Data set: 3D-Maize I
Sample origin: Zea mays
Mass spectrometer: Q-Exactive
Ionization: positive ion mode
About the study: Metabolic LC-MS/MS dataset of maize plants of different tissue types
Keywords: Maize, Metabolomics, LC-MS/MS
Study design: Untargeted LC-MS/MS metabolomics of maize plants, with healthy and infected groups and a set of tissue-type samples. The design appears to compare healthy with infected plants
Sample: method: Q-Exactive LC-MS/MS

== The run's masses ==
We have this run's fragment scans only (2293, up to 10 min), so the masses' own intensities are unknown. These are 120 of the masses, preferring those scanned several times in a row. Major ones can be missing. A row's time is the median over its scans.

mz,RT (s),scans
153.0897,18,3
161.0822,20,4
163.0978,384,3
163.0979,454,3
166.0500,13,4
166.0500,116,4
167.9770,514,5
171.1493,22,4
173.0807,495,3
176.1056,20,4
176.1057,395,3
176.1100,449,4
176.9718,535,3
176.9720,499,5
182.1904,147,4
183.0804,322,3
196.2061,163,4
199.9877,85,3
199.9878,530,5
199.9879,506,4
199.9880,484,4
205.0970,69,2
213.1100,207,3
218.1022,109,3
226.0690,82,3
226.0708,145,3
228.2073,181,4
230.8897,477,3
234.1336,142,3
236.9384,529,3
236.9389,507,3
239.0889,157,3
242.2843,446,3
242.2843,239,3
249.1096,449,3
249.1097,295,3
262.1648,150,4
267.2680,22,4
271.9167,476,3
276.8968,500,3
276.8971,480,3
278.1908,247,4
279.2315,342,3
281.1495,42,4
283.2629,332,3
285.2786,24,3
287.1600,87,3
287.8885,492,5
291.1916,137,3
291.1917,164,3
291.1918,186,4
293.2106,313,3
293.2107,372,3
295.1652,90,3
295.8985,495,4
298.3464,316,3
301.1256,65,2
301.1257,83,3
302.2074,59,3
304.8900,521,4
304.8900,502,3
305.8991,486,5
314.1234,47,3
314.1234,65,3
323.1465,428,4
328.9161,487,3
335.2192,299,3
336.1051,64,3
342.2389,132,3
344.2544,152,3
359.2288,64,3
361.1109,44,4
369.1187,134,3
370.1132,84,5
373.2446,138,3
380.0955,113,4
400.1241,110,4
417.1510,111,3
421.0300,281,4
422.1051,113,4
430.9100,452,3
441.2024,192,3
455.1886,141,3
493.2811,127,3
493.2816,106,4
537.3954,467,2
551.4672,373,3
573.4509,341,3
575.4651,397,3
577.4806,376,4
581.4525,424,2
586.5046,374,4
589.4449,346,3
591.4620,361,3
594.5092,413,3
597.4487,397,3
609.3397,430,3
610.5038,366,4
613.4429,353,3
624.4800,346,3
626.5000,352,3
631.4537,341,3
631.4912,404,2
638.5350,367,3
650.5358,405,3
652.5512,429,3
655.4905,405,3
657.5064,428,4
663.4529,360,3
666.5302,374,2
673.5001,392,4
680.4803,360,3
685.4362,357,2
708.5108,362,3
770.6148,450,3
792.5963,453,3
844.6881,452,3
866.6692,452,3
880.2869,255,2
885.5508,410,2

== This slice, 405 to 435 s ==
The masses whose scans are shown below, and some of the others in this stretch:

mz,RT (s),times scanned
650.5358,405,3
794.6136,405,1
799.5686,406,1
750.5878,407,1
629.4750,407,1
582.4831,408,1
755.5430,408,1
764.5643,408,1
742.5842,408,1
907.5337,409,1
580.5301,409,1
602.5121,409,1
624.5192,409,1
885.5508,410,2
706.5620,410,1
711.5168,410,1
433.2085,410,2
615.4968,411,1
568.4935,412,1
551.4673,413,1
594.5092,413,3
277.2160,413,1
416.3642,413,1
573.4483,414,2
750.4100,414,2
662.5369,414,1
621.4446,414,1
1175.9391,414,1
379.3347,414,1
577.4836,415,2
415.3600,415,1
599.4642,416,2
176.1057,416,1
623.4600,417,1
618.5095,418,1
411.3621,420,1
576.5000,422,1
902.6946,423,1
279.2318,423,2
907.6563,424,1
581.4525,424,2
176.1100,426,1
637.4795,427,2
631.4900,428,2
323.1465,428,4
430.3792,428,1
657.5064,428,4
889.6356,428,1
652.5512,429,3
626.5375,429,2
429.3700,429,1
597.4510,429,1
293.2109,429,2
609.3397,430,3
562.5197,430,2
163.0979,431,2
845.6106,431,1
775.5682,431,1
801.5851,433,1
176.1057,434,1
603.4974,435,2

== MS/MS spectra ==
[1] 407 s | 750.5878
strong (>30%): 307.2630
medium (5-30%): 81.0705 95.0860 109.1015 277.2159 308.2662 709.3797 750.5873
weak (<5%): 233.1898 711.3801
Best ion formula, uncertain: C44H80NO8+. This ion alone may not settle the call.
Annotated peaks:
  81.0705 = C6H9+
  95.0860 = C7H11+
  109.1015 = C8H13+
  233.1898 = C16H25O+
  307.2630 = C20H35O2+
  750.5873 = C44H80NO8+ precursor

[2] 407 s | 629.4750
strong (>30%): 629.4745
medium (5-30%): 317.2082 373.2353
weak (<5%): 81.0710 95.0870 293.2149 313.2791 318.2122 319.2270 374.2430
Ion formula C37H66NaO6+; adduct and structure open. This scan alone may not settle the call.

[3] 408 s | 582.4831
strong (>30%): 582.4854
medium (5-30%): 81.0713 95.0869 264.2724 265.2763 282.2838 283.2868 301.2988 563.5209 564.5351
Best ion formula, uncertain: C36H65NNaO3+. This ion alone may not settle the call.

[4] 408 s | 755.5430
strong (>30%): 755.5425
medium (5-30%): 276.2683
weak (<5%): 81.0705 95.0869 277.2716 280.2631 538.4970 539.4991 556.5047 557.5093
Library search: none. Formula: undetermined. Small ions: 81.0705 C6H9+.

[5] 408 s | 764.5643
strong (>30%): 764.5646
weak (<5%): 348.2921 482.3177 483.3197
Best ion formula, uncertain: C42H79NNaO9+.

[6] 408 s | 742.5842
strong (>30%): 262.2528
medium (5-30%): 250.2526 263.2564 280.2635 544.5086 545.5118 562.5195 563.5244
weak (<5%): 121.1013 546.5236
Lipid HexCer 36:2;O3 (C42H79NO9, [M+H]+); chains and positions are not fixed.
Annotated peaks:
  121.1013 = C9H13+
  262.2528 = C18H32N+
  280.2635 = C18H34NO+
  544.5086 = C36H66NO2+
  562.5195 = C36H68NO3+

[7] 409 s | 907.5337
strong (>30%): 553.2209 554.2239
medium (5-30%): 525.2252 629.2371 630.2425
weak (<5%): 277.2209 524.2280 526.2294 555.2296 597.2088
Best ion formula, uncertain: C55H72N4NaO6+.
Ranked candidates for C55H72N4O6 [M+Na]+:
  Pheophytin-b, C=Cc1c(C)c2cc3nc(c4c5[nH]c(cc6nc(cc1[nH]2)C(C=O)=C6CC)c(C)c5C(=O)C4C(=O)OC)C(CCC(=O)OCC=C(C)CCCC(C)CCCC(C)CCCC(C)C)C3C: 13%
  something else: 87%
Annotated peaks:
  525.2252 = C31H34NaO6+
  553.2209 = C33H30N4NaO3+
  629.2371 = C35H34N4NaO6+

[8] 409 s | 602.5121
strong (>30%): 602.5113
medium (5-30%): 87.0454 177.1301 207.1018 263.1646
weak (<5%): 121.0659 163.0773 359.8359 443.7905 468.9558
Ion formula C36H69NNaO4+; adduct and structure open. This ion alone may not settle the call.
Annotated peaks:
  121.0659 = C8H9O+
  207.1018 = C12H15O3+
  263.1646 = C16H23O3+
  602.5113 = C36H69NNaO4+ precursor

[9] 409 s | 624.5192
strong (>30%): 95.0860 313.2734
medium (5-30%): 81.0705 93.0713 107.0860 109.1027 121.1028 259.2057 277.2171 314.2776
Ion formula C37H70NO6+; adduct and structure open.

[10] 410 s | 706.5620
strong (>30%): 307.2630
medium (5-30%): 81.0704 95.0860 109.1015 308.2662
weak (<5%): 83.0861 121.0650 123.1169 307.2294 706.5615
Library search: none. Formula: undetermined. Small ions: 109.1015 C8H13+, 95.0860 C7H11+, 81.0704 C6H9+.

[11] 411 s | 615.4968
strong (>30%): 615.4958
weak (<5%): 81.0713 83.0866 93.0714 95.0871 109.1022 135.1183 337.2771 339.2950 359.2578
Ion formula C37H68NaO5+; adduct and structure open. This scan alone may not settle the call.

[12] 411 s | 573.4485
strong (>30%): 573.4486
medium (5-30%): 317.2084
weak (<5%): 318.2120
Best ion formula, uncertain: C34H62NaO5+. This scan alone may not settle the call.
Annotated peaks:
  317.2084 = C18H30NaO3+
  573.4486 = C34H62NaO5+ precursor

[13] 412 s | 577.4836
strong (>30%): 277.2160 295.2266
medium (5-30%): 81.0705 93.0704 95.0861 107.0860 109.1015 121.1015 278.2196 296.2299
Best ion formula, uncertain: C36H65O5+. This ion alone may not settle the call.
Annotated peaks:
  81.0705 = C6H9+
  93.0704 = C7H9+
  95.0861 = C7H11+
  107.0860 = C8H11+
  109.1015 = C8H13+
  121.1015 = C9H13+
  277.2160 = C18H29O2+
  295.2266 = C18H31O3+

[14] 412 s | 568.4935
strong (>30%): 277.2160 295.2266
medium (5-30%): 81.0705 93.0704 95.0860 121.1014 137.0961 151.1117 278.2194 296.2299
Ion C34H66NO5+, likely [M+NH4]+ of C34H62O5; structure open.
Annotated peaks:
  81.0705 = C6H9+
  93.0704 = C7H9+
  95.0860 = C7H11+
  121.1014 = C9H13+
  137.0961 = C9H13O+
  151.1117 = C10H15O+
  277.2160 = C18H29O2+
  295.2266 = C18H31O3+

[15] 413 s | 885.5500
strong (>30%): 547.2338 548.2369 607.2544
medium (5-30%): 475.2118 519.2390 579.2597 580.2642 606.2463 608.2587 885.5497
Ion C55H73N4O6+, likely [M+H]+ of C55H72N4O6; structure open.

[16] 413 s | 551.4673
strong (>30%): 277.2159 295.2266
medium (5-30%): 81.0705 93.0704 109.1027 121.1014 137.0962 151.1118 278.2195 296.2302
Appears at about the same time as scan 14, and the two masses fit one molecule, C34H62O5, as [M+NH4]+ there and [M+H]+ here. The ion is then C34H63O5+.
Annotated peaks:
  81.0705 = C6H9+
  93.0704 = C7H9+
  121.1014 = C9H13+
  137.0962 = C9H13O+
  151.1118 = C10H15O+
  277.2159 = C18H29O2+
  295.2266 = C18H31O3+

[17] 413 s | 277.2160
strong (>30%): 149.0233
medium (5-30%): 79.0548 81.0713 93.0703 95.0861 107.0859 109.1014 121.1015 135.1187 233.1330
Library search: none. Formula: undetermined. Small ions: 121.1015 C9H13+, 109.1014 C8H13+, 107.0859 C8H11+, 95.0861 C7H11+, 93.0703 C7H9+, 79.0548 C6H7+.

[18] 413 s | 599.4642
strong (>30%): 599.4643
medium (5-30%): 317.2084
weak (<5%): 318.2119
Best ion formula, uncertain: C36H64NaO5+.
Annotated peaks:
  317.2084 = C18H30NaO3+
  599.4643 = C36H64NaO5+ precursor

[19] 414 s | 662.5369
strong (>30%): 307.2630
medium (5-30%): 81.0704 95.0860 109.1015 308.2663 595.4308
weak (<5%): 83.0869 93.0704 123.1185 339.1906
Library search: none. Formula: undetermined. Small ions: 109.1015 C8H13+, 95.0860 C7H11+, 81.0704 C6H9+.

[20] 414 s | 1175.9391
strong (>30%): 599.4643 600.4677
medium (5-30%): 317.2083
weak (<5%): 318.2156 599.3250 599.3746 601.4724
Ion formula C72H128NaO10+; adduct and structure open. This ion alone may not settle the call. Some main peaks are unassigned, so the spectrum may be mixed.

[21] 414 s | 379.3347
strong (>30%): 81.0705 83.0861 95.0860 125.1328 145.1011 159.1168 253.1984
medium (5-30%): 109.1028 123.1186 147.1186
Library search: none. Ranked ion formulas (unconfirmed): C28H43+ 0.19. Small ions: 159.1168 C12H15+, 145.1011 C11H13+, 125.1328 C9H17+, 95.0860 C7H11+, 83.0861 C6H11+, 81.0705 C6H9+.

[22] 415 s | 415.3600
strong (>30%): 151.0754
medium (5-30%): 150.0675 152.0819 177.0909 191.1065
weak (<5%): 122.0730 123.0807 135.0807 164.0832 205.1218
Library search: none. Ranked ion formulas (unconfirmed): C25H51O2S+ 0.09. Small ions: 152.0819 C7H10N3O+.

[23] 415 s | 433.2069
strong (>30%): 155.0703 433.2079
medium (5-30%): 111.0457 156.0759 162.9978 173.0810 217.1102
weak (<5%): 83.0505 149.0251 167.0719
[M+H]+ of C20H32O10; best candidate, uncertain: 1,4,7,14,17,20-hexaoxacyclohexacosane-8,13,21,26-tetrone, O=C1CCCCC(=O)OCCOCCOC(=O)CCCCC(=O)OCCOCCO1. Likely class: Carboxylic acids and derivatives. This scan alone may not settle the call.
Ranked candidates for C20H32O10 [M+H]+:
  1,4,7,14,17,20-hexaoxacyclohexacosane-8,13,21,26-tetrone, O=C1CCCCC(=O)OCCOCCOC(=O)CCCCC(=O)OCCOCCO1: 61%
  something else: 39%
Annotated peaks:
  155.0703 = C8H11O3+
  173.0810 = C8H13O4+
  433.2079 = C20H33O10+ precursor

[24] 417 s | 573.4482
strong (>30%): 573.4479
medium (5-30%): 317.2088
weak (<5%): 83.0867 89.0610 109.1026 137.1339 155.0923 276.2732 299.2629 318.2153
Appears at about the same time as scan 14, and the two masses fit one molecule, C34H62O5, as [M+NH4]+ there and [M+Na]+ here. That would make the ion C34H62NaO5+.
Annotated peaks:
  83.0867 = C6H11+
  137.1339 = C10H17+
  317.2088 = C18H30NaO3+
  573.4479 = C34H62NaO5+ precursor

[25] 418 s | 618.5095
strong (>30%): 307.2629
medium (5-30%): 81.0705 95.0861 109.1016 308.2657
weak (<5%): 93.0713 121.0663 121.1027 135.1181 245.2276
Best ion formula, uncertain: C38H68NO5+.
Annotated peaks:
  81.0705 = C6H9+
  95.0861 = C7H11+
  109.1016 = C8H13+
  307.2629 = C20H35O2+

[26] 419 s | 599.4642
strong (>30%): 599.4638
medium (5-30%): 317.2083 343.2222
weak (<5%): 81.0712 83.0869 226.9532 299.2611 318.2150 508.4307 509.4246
Best ion formula, uncertain: C36H64NaO5+. This scan alone may not settle the call.

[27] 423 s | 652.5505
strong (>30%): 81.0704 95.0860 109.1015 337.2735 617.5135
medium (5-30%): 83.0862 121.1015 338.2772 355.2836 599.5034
Best ion formula, uncertain: C39H74NO6+.
Annotated peaks:
  81.0704 = C6H9+
  83.0862 = C6H11+
  95.0860 = C7H11+
  109.1015 = C8H13+
  121.1015 = C9H13+
  337.2735 = C21H37O3+
  599.5034 = C39H67O4+
  617.5135 = C39H69O5+

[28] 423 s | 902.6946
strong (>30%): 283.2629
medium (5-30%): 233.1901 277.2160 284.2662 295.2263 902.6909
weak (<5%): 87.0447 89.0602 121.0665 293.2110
[M+NH4]+ of C50H92O12; a weak lead is CCCCCCCCCCCCCCCC(=O)OCCOCCOCCOCCOCCOCCOCCOCCOCCOCCOc1ccc(CCCCCCCC)cc1 or something close to it.
Annotated peaks:
  233.1901 = C16H25O+
  277.2160 = C18H29O2+
  283.2629 = C18H35O2+
  902.6909 = C50H96NO12+ precursor

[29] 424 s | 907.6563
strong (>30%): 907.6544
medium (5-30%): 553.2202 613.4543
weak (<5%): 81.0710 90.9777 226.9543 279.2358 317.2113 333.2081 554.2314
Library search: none. Formula: undetermined.

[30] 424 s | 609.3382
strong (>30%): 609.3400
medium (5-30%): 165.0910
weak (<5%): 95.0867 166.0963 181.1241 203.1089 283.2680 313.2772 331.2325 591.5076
Best ion formula, uncertain: C34H50NaO8+. This scan alone may not settle the call.
Annotated peaks:
  95.0867 = C7H11+
  165.0910 = C10H13O2+
  609.3400 = C34H50NaO8+ precursor

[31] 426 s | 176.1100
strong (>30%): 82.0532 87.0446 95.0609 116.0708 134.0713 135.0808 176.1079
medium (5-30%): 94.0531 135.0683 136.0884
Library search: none. Formula: undetermined.

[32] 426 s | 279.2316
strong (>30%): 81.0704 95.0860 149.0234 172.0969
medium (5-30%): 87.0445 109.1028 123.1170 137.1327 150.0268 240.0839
Ion formula C18H31O2+; adduct and structure open. Possibly formed in the source.

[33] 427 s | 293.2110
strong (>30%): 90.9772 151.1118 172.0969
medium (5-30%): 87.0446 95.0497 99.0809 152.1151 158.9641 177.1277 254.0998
Ion formula C18H29O3+; adduct and structure open. This scan alone may not settle the call.

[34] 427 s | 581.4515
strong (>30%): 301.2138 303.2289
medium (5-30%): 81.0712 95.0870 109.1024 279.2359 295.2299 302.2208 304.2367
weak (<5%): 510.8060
Best ion formula, uncertain: C36H62NaO4+. This ion alone may not settle the call.

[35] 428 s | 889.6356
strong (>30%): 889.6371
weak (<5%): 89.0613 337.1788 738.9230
Best ion formula, uncertain: C50H90NaO11+. This ion alone may not settle the call.

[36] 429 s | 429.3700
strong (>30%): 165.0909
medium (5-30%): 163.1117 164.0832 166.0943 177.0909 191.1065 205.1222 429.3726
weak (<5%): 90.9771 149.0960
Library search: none. Ranked ion formulas (unconfirmed): C24H49N2O4+ 0.26.

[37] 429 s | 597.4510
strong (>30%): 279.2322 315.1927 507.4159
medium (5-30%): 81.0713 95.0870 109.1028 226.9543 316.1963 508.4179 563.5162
Ion formula C38H61O5+; adduct and structure open.

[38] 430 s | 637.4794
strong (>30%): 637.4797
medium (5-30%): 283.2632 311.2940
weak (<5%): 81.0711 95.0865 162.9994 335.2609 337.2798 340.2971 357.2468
Best ion formula, uncertain: C39H66NaO5+.

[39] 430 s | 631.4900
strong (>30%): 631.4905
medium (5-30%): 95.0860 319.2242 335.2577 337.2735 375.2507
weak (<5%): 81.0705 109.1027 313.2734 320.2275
Best ion formula, uncertain: C37H68NaO6+.
Annotated peaks:
  81.0705 = C6H9+
  95.0860 = C7H11+
  313.2734 = C19H37O3+
  319.2242 = C18H32NaO3+
  335.2577 = C19H36NaO3+
  375.2507 = C21H36NaO4+
  631.4905 = C37H68NaO6+ precursor

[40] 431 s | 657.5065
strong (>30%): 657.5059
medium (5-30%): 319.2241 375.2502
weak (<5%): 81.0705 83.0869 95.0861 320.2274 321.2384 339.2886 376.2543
Best ion formula, uncertain: C39H70NaO6+.
Annotated peaks:
  81.0705 = C6H9+
  95.0861 = C7H11+
  319.2241 = C18H32NaO3+
  339.2886 = C19H40NaO3+
  375.2502 = C21H36NaO4+
  657.5059 = C39H70NaO6+ precursor

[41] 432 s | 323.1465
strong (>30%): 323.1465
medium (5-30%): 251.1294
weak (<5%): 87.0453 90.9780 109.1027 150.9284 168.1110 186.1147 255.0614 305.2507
Best ion formula, uncertain: C15H24NaO6+. This scan alone may not settle the call.
Ranked candidates for C15H24O6 [M+Na]+:
  2-[2-(2-prop-2-enoyloxypropoxy)propoxy]propyl prop-2-enoate, C=CC(=O)OCC(C)OCC(C)OCC(C)OC(=O)C=C: 17%
  C=CC(=O)OC(C)COCC(C)OCC(C)OC(=O)C=C: 3%
  something else: 80%
Annotated peaks:
  251.1294 = C14H19O4+
  323.1465 = C15H24NaO6+ precursor

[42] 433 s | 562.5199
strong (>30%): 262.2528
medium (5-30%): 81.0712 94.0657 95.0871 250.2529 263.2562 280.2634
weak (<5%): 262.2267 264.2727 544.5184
Likely the lipid Cer 36:3;O2 (C36H67NO3, [M+H]+). This scan alone may not settle the call.
Annotated peaks:
  94.0657 = C6H8N+
  250.2529 = C17H32N+
  262.2528 = C18H32N+
  280.2634 = C18H34NO+

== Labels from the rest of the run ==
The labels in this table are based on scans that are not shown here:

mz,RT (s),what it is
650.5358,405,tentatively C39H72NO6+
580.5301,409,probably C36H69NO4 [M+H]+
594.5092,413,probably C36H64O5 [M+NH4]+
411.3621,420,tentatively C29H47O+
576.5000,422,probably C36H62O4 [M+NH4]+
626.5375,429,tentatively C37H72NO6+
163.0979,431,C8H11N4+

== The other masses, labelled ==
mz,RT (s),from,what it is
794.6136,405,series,"likely a PEG-type polymer or detergent, in a series with steps of C2H4O"
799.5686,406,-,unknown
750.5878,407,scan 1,"tentatively C44H80NO8+, in a PEG-type series, so probably a contaminant"
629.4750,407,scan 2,probably C37H66NaO6+
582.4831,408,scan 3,tentatively C36H65NNaO3+
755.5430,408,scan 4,unknown
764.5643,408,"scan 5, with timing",probably [M+Na]+ of the molecule that gives 742.5842 (HexCer 36:2;O3)
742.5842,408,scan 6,"HexCer 36:2;O3, C42H79NO9 [M+H]+"
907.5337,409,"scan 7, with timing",probably [M+Na]+ of the molecule that gives 885.5508 (C55H72N4O6)
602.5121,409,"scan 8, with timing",probably [M+Na]+ of the molecule that gives 580.5301 (C36H69NO4)
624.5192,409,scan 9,probably C37H70NO6+
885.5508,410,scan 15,probably C55H72N4O6 [M+H]+
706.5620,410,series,"likely a PEG-type polymer or detergent, in a series with steps of C2H4O"
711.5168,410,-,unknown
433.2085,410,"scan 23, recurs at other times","tentatively 1,4,7,14,17,20-hexaoxacyclohexacosane-8,13,21,26-tetrone, C20H32O10 [M+H]+, usually a lab contaminant (perhaps background, or a peak's tail)"
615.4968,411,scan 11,probably C37H68NaO5+
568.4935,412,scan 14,probably C34H62O5 [M+NH4]+
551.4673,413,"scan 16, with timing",probably [M+H]+ of the molecule that gives 568.4935 (C34H62O5)
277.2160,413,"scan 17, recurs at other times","unknown (perhaps background, or a peak's tail)"
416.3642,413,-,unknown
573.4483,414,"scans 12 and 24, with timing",probably [M+Na]+ of the molecule that gives 568.4935 (C34H62O5)
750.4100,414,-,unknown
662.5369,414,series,"likely a PEG-type polymer or detergent, in a series with steps of C2H4O"
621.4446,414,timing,probably [M+2Na-H]+ of the molecule that gives 594.5092 (C36H64O5)
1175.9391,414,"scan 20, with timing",probably [2M+Na]+ of the molecule that gives 594.5092 (C36H64O5)
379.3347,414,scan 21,unknown
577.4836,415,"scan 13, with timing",probably [M+H]+ of the molecule that gives 594.5092 (C36H64O5)
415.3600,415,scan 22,unknown
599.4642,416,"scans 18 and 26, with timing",probably [M+Na]+ of the molecule that gives 594.5092 (C36H64O5)
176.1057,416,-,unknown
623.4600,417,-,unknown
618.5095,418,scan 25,"tentatively C38H68NO5+, in a PEG-type series, so probably a contaminant"
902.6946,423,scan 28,"tentatively CCCCCCCCCCCCCCCC(=O)OCCOCCOCCOCCOCCOCCOCCOCCOCCOCCOc1ccc(CCCCCCCC)cc1 or an isomer, C50H92O12 [M+NH4]+, usually a lab contaminant"
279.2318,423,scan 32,probably C18H31O2+
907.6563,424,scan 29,unknown
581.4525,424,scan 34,tentatively C36H62NaO4+
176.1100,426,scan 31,unknown
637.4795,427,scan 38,tentatively C39H66NaO5+
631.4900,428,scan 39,tentatively C37H68NaO6+
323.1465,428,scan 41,tentatively C15H24NaO6+
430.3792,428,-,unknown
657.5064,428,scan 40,tentatively C39H70NaO6+
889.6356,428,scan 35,tentatively C50H90NaO11+
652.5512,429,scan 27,tentatively C39H74NO6+
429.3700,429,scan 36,unknown
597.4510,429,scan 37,probably C38H61O5+
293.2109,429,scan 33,probably C18H29O3+
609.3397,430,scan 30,tentatively C34H50NaO8+
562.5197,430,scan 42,"likely Cer 36:3;O2, C36H67NO3 [M+H]+"
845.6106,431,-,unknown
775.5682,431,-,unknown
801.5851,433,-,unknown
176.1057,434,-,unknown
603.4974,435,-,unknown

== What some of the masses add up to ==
- At 408 s, 2 masses probably come from one molecule, HexCer 36:2;O3 (C42H79NO9): 742.5842 [M+H]+ and 764.5643 [M+Na]+.
- At 409 s, 2 masses probably come from one molecule, C36H69NO4: 580.5301 [M+H]+ and 602.5121 [M+Na]+.
- At 410 s, 2 masses probably come from one molecule, C55H72N4O6: 885.5508 [M+H]+ and 907.5337 [M+Na]+.
- At 412 s, 3 masses probably come from one molecule, C34H62O5: 568.4935 [M+NH4]+, 551.4673 [M+H]+ and 573.4483 [M+Na]+.
- At 413 s, 5 masses probably come from one molecule, C36H64O5: 594.5092 [M+NH4]+, 577.4836 [M+H]+, 599.4642 [M+Na]+, 621.4446 [M+2Na-H]+ and 1175.9391 [2M+Na]+.